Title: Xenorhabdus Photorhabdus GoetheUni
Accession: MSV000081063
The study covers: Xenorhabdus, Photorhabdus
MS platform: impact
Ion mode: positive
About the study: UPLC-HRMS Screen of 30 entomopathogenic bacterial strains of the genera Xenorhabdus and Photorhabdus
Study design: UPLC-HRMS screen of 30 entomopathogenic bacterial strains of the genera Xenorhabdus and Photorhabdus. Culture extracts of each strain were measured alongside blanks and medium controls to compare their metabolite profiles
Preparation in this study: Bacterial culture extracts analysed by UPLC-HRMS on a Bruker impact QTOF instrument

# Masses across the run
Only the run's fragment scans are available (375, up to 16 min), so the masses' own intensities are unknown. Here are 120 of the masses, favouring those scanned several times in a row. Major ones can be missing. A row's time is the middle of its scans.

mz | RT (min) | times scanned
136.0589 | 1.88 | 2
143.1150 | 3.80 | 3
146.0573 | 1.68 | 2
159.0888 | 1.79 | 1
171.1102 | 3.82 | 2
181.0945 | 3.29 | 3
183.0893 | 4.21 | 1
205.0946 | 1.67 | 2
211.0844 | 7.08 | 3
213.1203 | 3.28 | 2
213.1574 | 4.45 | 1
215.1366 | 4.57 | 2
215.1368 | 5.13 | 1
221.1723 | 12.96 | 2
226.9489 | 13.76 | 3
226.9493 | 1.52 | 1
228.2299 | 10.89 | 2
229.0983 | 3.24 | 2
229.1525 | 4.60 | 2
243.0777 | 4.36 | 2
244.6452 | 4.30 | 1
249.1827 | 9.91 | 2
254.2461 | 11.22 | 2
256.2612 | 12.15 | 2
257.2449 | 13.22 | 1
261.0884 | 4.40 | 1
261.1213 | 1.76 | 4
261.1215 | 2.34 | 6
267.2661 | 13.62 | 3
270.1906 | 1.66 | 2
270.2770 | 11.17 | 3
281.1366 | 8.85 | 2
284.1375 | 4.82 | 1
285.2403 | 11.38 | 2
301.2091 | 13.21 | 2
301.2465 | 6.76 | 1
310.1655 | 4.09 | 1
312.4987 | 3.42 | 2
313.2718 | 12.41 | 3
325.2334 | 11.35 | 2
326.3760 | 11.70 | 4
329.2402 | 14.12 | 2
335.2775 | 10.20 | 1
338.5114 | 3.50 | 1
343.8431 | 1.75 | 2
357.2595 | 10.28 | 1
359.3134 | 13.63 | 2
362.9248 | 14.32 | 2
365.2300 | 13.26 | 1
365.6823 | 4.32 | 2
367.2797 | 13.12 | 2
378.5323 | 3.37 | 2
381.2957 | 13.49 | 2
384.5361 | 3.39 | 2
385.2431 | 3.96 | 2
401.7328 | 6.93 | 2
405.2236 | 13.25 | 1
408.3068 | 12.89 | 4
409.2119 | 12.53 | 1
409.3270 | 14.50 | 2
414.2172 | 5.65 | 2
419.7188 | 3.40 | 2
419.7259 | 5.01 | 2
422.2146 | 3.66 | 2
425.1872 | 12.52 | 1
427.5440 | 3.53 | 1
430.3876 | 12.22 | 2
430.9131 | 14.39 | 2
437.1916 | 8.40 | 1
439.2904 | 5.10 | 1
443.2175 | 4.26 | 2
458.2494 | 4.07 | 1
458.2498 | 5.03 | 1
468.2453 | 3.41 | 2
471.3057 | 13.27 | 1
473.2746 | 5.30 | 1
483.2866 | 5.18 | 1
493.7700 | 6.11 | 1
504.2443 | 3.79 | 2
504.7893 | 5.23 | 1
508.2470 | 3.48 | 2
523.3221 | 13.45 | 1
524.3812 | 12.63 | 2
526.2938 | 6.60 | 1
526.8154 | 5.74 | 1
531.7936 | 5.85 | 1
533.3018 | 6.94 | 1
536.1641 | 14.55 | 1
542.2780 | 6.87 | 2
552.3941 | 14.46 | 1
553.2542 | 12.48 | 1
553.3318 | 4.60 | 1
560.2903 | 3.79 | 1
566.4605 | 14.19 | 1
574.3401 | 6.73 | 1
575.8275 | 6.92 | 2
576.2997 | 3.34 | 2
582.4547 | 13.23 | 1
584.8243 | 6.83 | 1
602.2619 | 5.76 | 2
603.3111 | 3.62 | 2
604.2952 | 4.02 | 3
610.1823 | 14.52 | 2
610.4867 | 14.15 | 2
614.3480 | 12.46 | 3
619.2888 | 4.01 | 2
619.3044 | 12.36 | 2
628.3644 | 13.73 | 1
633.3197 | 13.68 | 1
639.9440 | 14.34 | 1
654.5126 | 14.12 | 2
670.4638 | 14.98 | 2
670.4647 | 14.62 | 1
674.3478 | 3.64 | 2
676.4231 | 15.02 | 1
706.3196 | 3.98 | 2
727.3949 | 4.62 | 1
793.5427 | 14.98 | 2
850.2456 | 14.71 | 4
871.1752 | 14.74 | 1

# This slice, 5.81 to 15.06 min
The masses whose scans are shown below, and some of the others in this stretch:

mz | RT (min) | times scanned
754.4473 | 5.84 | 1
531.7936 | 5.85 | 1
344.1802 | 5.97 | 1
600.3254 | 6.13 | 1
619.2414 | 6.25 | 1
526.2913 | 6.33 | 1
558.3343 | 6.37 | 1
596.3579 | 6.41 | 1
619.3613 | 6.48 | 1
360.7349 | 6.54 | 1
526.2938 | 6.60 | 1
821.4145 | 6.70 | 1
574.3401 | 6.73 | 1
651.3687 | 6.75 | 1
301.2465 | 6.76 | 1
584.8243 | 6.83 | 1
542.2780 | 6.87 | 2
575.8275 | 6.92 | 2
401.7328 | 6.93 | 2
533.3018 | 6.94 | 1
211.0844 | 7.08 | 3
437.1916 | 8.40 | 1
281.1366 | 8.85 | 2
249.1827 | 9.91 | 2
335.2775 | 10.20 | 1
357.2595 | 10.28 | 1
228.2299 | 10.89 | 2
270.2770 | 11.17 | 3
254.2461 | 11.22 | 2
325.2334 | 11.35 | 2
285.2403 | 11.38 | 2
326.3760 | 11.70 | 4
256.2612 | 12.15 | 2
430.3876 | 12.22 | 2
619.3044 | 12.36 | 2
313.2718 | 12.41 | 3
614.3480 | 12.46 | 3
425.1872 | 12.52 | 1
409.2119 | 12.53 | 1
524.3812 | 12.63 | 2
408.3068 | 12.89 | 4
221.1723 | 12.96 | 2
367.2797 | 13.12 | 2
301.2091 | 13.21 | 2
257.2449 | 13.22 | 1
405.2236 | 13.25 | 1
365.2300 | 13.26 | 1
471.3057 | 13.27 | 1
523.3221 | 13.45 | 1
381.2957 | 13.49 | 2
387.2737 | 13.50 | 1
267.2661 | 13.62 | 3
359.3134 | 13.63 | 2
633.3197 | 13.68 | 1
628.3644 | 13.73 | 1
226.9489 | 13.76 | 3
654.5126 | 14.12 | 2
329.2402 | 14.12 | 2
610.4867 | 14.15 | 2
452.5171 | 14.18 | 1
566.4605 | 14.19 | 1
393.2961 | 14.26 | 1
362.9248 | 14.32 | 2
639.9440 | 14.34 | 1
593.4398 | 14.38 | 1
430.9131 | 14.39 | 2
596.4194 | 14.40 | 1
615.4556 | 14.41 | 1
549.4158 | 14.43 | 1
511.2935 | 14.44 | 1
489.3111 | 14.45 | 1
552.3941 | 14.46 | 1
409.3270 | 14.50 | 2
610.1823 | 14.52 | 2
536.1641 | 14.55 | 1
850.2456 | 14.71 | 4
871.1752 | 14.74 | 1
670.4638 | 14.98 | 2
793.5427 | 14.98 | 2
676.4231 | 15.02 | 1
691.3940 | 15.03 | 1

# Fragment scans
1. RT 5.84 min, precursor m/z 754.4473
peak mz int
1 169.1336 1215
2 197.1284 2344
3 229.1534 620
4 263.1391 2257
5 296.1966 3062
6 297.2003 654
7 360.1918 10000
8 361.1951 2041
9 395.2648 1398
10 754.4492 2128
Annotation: C39H60N7O8+; most likely C39H59N7O8 as [M+H]+. No structure assigned. Class: Polypeptides.
Candidates for C39H59N7O8 [M+H]+, with the chance of each: CC(C)C(N)C(=O)N1CCCC1C(=O)NC(C(=O)NC(C(=O)N1CCCC1C(=O)N1CCCC1C(=O)NC(Cc1ccccc1)C(=O)O)C(C)C)C(C)C (in silico), p=12%; not listed, p=88%
Peaks: 754.4492 precursor; 229.1534 C11H21N2O3+; 169.1336 C9H17N2O+

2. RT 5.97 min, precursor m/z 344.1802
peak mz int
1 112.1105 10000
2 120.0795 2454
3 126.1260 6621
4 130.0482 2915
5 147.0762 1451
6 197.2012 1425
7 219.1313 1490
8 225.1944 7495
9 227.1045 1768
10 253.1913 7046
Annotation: Tentative composition C15H26N3O6+. This spectrum alone may not be enough to confirm it.
Candidates for C15H25N3O6 [M+H]+, with the chance of each: Val-Glu-Pro, CC(C)C(N)C(=O)NC(CCC(=O)O)C(=O)N1CCCC1C(=O)O, p=40%; Glu-Val-Pro, CC(C)C(NC(=O)C(N)CCC(=O)O)C(=O)N1CCCC1C(=O)O, p=4%; not listed, p=56%
Peaks: 253.1913 C14H25N2O2+ loss of CHNO4; 225.1944 C13H25N2O+ loss of C2HNO5; 219.1313 C9H19N2O4+ loss of C6H7NO2; 197.2012 C12H25N2+ loss of C3HNO6; 147.0762 C5H11N2O3+ loss of C10H15NO3; 130.0482 C5H8NO3+; 126.1260 C8H16N+; 120.0795 C8H10N+; 112.1105 C7H14N+

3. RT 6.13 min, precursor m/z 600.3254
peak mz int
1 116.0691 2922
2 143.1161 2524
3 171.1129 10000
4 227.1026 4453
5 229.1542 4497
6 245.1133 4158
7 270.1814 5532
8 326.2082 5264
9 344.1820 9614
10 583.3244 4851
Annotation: By mass alone: 116.0691 C5H10NO2+.

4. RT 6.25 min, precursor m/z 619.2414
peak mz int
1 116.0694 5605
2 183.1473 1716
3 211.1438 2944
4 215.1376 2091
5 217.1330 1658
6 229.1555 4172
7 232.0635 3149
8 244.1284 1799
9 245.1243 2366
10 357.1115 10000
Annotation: By mass alone: 116.0694 C5H10NO2+.

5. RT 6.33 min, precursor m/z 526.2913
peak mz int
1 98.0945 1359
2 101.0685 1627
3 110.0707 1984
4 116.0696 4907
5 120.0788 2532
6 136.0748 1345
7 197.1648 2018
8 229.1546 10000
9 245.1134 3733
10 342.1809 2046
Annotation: By mass alone: 116.0696 C5H10NO2+, 101.0685 C4H9N2O+, 98.0945 C6H12N+.

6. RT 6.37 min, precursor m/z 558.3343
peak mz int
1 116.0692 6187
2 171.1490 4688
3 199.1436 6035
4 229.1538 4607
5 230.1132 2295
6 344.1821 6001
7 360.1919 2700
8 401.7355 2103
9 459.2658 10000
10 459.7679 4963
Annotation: By mass alone: 116.0692 C5H10NO2+.

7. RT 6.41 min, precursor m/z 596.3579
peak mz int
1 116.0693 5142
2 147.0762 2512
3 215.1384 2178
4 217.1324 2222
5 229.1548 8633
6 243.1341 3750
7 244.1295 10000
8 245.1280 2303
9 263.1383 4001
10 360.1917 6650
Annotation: By mass alone: 116.0693 C5H10NO2+.

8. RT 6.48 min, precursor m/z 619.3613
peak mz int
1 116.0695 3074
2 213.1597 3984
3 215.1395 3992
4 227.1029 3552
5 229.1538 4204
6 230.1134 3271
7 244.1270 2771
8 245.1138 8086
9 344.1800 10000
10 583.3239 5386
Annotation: By mass alone: 116.0695 C5H10NO2+.

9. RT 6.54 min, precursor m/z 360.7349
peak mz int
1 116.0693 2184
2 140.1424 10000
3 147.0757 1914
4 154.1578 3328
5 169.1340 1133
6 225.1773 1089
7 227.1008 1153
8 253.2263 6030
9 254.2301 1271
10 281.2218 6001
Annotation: By mass alone: 154.1578 C10H20N+, 140.1424 C9H18N+, 116.0693 C5H10NO2+.

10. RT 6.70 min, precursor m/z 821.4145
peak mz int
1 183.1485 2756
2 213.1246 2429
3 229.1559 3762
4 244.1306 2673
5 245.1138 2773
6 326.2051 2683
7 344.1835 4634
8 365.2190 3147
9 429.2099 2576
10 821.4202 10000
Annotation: C41H57N8O10+; most likely C41H56N8O10 as [M+H]+. No structure assigned. A better scan would help confirm this.
Peaks: 821.4202 precursor; 229.1559 C16H21O+; 213.1246 C15H17O+; 183.1485 C10H19N2O+

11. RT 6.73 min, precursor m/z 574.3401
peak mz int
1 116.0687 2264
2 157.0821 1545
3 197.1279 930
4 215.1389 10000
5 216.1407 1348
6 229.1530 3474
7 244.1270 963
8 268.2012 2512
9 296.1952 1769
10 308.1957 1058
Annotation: By mass alone: 116.0687 C5H10NO2+.

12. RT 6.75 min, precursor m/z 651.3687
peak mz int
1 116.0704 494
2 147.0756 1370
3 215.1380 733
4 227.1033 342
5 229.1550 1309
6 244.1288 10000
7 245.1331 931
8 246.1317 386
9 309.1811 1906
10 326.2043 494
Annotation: C31H51N6O9+; most likely C31H50N6O9 as [M+H]+. No structure assigned.
Candidates for C31H50N6O9 [M+H]+, with the chance of each: CCCCCC=CC(=O)NC(CO)C(=O)N1CCCC1C(=O)NC(C(=O)N1CCCC1C(=O)NC(CCC(N)=O)C(=O)O)C(C)C (in silico), p=14%; not listed, p=86%
Peaks: 326.2043 C16H28N3O4+; 215.1380 C10H19N2O3+; 147.0756 C5H11N2O3+; 116.0704 C5H10NO2+

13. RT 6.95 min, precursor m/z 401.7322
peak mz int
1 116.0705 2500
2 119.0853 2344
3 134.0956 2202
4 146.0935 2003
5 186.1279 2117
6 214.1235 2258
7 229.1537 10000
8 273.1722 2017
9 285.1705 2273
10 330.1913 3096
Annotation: By mass alone: 134.0956 C9H12N+, 116.0705 C5H10NO2+.

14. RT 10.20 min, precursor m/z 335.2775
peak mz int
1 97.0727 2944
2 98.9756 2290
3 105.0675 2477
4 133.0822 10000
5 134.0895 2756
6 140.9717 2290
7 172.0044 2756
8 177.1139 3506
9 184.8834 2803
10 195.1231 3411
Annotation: No confident match or formula.

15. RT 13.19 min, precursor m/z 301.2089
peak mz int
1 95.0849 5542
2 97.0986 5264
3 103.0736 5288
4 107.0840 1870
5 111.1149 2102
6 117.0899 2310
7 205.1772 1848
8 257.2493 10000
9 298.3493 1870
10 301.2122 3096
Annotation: By mass alone: 111.1149 C8H15+, 97.0986 C7H13+.

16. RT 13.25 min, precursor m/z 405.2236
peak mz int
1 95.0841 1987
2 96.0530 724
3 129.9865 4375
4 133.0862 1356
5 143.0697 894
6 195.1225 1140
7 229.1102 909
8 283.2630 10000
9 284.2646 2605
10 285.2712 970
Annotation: Tentative composition C18H38NaO6S+. This spectrum alone may not be enough to confirm it.

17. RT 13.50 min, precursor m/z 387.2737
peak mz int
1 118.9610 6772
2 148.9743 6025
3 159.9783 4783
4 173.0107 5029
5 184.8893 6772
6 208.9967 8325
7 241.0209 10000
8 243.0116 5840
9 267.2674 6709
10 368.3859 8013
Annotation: No annotation.

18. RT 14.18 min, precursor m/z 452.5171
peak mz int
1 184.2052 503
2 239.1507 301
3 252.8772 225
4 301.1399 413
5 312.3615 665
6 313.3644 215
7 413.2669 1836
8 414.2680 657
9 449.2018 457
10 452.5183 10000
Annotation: Tentative composition C31H66N+.

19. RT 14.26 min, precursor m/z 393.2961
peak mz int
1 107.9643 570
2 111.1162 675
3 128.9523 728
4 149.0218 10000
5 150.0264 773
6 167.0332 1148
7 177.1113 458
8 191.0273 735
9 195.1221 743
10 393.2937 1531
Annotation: Tentative composition C22H42NaO4+. A better scan would help confirm this.

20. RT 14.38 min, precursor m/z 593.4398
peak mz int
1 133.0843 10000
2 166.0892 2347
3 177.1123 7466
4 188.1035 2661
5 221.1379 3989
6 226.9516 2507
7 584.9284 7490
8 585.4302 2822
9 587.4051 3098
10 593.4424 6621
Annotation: No annotation.

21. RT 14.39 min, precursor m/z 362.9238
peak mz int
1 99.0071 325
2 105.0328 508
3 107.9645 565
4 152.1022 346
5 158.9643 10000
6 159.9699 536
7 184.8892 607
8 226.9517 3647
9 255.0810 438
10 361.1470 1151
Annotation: Reads as salt cluster ion.

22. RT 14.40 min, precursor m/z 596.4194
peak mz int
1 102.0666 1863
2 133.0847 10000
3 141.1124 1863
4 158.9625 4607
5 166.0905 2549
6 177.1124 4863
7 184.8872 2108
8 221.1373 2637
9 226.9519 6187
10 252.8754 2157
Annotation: No annotation.

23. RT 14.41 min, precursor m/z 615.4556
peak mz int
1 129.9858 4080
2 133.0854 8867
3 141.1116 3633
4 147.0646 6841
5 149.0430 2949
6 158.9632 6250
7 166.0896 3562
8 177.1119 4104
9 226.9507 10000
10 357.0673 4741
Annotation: Unassigned.

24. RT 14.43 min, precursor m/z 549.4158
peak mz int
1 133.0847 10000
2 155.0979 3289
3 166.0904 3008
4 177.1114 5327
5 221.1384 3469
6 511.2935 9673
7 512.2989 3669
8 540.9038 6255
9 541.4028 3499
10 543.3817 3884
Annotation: Unassigned.

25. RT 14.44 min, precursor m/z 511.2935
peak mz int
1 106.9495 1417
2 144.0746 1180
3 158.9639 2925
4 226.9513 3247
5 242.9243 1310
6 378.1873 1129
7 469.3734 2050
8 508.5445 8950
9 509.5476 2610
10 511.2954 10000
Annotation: Ion formula C29H45NaO4P+; adduct and structure open. This ion alone may not settle the call. Some main peaks are unassigned, so the spectrum may be mixed.

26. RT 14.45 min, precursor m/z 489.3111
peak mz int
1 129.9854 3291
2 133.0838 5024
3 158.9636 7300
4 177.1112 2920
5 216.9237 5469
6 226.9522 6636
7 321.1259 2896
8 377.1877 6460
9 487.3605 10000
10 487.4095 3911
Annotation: Ion formula C29H46O4P+; adduct and structure open. A better scan would help confirm this. Some main peaks are unassigned, so the spectrum may be mixed.

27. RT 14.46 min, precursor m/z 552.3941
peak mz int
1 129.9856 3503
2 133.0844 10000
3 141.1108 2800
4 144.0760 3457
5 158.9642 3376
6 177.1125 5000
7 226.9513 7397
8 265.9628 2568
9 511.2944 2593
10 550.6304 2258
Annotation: Not annotated.

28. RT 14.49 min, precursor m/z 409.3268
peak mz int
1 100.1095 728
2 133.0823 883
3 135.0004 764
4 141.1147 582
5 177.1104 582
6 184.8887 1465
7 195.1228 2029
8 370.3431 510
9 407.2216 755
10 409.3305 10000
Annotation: By mass alone: 100.1095 C6H14N+.

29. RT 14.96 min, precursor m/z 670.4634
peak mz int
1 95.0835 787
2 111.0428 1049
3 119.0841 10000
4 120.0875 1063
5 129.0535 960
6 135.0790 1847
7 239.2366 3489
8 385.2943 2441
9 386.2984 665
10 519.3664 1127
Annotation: Tentative composition C40H64NO7+.
Peaks: 519.3664 C31H51O6+ loss of C9H13NO; 239.2366 C16H31O+; 135.0790 C9H11O+; 129.0535 C6H9O3+; 119.0841 C9H11+; 111.0428 C6H7O2+; 95.0835 C7H11+

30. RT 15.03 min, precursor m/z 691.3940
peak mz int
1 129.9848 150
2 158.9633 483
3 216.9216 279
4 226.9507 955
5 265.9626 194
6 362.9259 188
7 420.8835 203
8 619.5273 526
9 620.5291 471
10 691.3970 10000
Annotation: No annotation.

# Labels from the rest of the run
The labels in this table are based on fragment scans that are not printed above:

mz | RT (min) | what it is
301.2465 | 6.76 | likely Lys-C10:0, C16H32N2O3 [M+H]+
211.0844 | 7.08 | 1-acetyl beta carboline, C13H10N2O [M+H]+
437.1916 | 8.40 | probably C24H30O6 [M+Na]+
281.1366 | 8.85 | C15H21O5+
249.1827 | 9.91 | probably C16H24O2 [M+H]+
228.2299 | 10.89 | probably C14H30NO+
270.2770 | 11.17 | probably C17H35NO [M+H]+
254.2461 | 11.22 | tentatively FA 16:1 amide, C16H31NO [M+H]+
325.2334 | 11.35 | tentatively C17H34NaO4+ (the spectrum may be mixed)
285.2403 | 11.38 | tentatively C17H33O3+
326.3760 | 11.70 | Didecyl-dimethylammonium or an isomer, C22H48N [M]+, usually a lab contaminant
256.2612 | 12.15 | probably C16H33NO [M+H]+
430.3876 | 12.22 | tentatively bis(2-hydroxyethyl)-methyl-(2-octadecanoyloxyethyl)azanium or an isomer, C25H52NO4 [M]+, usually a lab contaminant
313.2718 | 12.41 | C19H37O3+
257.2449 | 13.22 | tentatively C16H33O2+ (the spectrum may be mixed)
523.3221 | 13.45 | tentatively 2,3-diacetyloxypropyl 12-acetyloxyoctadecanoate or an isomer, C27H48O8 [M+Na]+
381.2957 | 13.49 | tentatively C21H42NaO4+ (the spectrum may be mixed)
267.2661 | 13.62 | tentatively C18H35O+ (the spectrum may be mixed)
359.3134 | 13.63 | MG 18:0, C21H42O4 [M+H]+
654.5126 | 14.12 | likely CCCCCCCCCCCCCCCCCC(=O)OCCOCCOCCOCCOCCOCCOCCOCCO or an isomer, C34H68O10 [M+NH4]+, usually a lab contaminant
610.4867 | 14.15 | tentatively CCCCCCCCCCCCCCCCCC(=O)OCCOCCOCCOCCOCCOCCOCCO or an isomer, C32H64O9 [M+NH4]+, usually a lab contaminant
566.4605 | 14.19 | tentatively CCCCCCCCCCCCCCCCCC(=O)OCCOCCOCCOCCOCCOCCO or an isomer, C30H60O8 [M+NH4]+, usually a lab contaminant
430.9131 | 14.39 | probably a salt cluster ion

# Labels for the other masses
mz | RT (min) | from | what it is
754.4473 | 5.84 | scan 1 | probably C39H59N7O8 [M+H]+
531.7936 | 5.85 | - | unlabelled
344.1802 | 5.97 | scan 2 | tentatively C15H26N3O6+
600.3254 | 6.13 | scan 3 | unlabelled
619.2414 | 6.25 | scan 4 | unlabelled
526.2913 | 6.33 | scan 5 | unlabelled
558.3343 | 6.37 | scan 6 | unlabelled
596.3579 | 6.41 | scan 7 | unlabelled
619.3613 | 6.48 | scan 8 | unlabelled
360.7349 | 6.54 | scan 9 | unlabelled
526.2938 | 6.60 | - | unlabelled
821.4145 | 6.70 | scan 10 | probably C41H56N8O10 [M+H]+
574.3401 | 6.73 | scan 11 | unlabelled
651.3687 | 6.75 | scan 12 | probably C31H50N6O9 [M+H]+
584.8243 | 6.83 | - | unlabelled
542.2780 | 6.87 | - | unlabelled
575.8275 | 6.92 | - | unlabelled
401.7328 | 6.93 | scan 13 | unlabelled
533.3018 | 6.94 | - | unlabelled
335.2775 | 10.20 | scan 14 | unlabelled
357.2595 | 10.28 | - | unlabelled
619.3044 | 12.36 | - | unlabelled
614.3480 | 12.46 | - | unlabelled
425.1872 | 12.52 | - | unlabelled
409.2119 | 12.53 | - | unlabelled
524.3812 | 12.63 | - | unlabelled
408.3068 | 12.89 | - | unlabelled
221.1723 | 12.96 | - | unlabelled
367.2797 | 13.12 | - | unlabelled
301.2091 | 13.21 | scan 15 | unlabelled
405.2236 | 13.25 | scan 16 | tentatively C18H38NaO6S+
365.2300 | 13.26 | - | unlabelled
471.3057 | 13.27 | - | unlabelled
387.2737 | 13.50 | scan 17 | unlabelled
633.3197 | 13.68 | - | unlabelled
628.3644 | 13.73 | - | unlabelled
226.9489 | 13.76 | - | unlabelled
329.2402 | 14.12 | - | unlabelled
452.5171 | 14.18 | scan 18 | tentatively C31H66N+
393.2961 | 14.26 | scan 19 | tentatively C22H42NaO4+
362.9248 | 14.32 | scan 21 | probably a salt cluster ion
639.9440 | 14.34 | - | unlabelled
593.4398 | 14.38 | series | probably a PEG-type polymer or detergent, in a series with steps of C2H4O
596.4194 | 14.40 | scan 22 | unlabelled
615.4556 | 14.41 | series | probably a PEG-type polymer or detergent, in a series with steps of C2H4O
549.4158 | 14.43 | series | probably a PEG-type polymer or detergent, in a series with steps of C2H4O
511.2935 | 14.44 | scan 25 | probably C29H45NaO4P+ (the spectrum may be mixed)
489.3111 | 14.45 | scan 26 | probably C29H46O4P+ (the spectrum may be mixed)
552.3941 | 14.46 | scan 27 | unlabelled
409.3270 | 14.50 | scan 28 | unlabelled
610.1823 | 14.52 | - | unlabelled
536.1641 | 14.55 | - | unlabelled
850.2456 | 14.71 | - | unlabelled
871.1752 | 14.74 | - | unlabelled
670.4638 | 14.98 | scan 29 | tentatively C40H64NO7+
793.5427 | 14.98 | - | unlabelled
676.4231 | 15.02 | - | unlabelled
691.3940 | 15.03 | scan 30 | unlabelled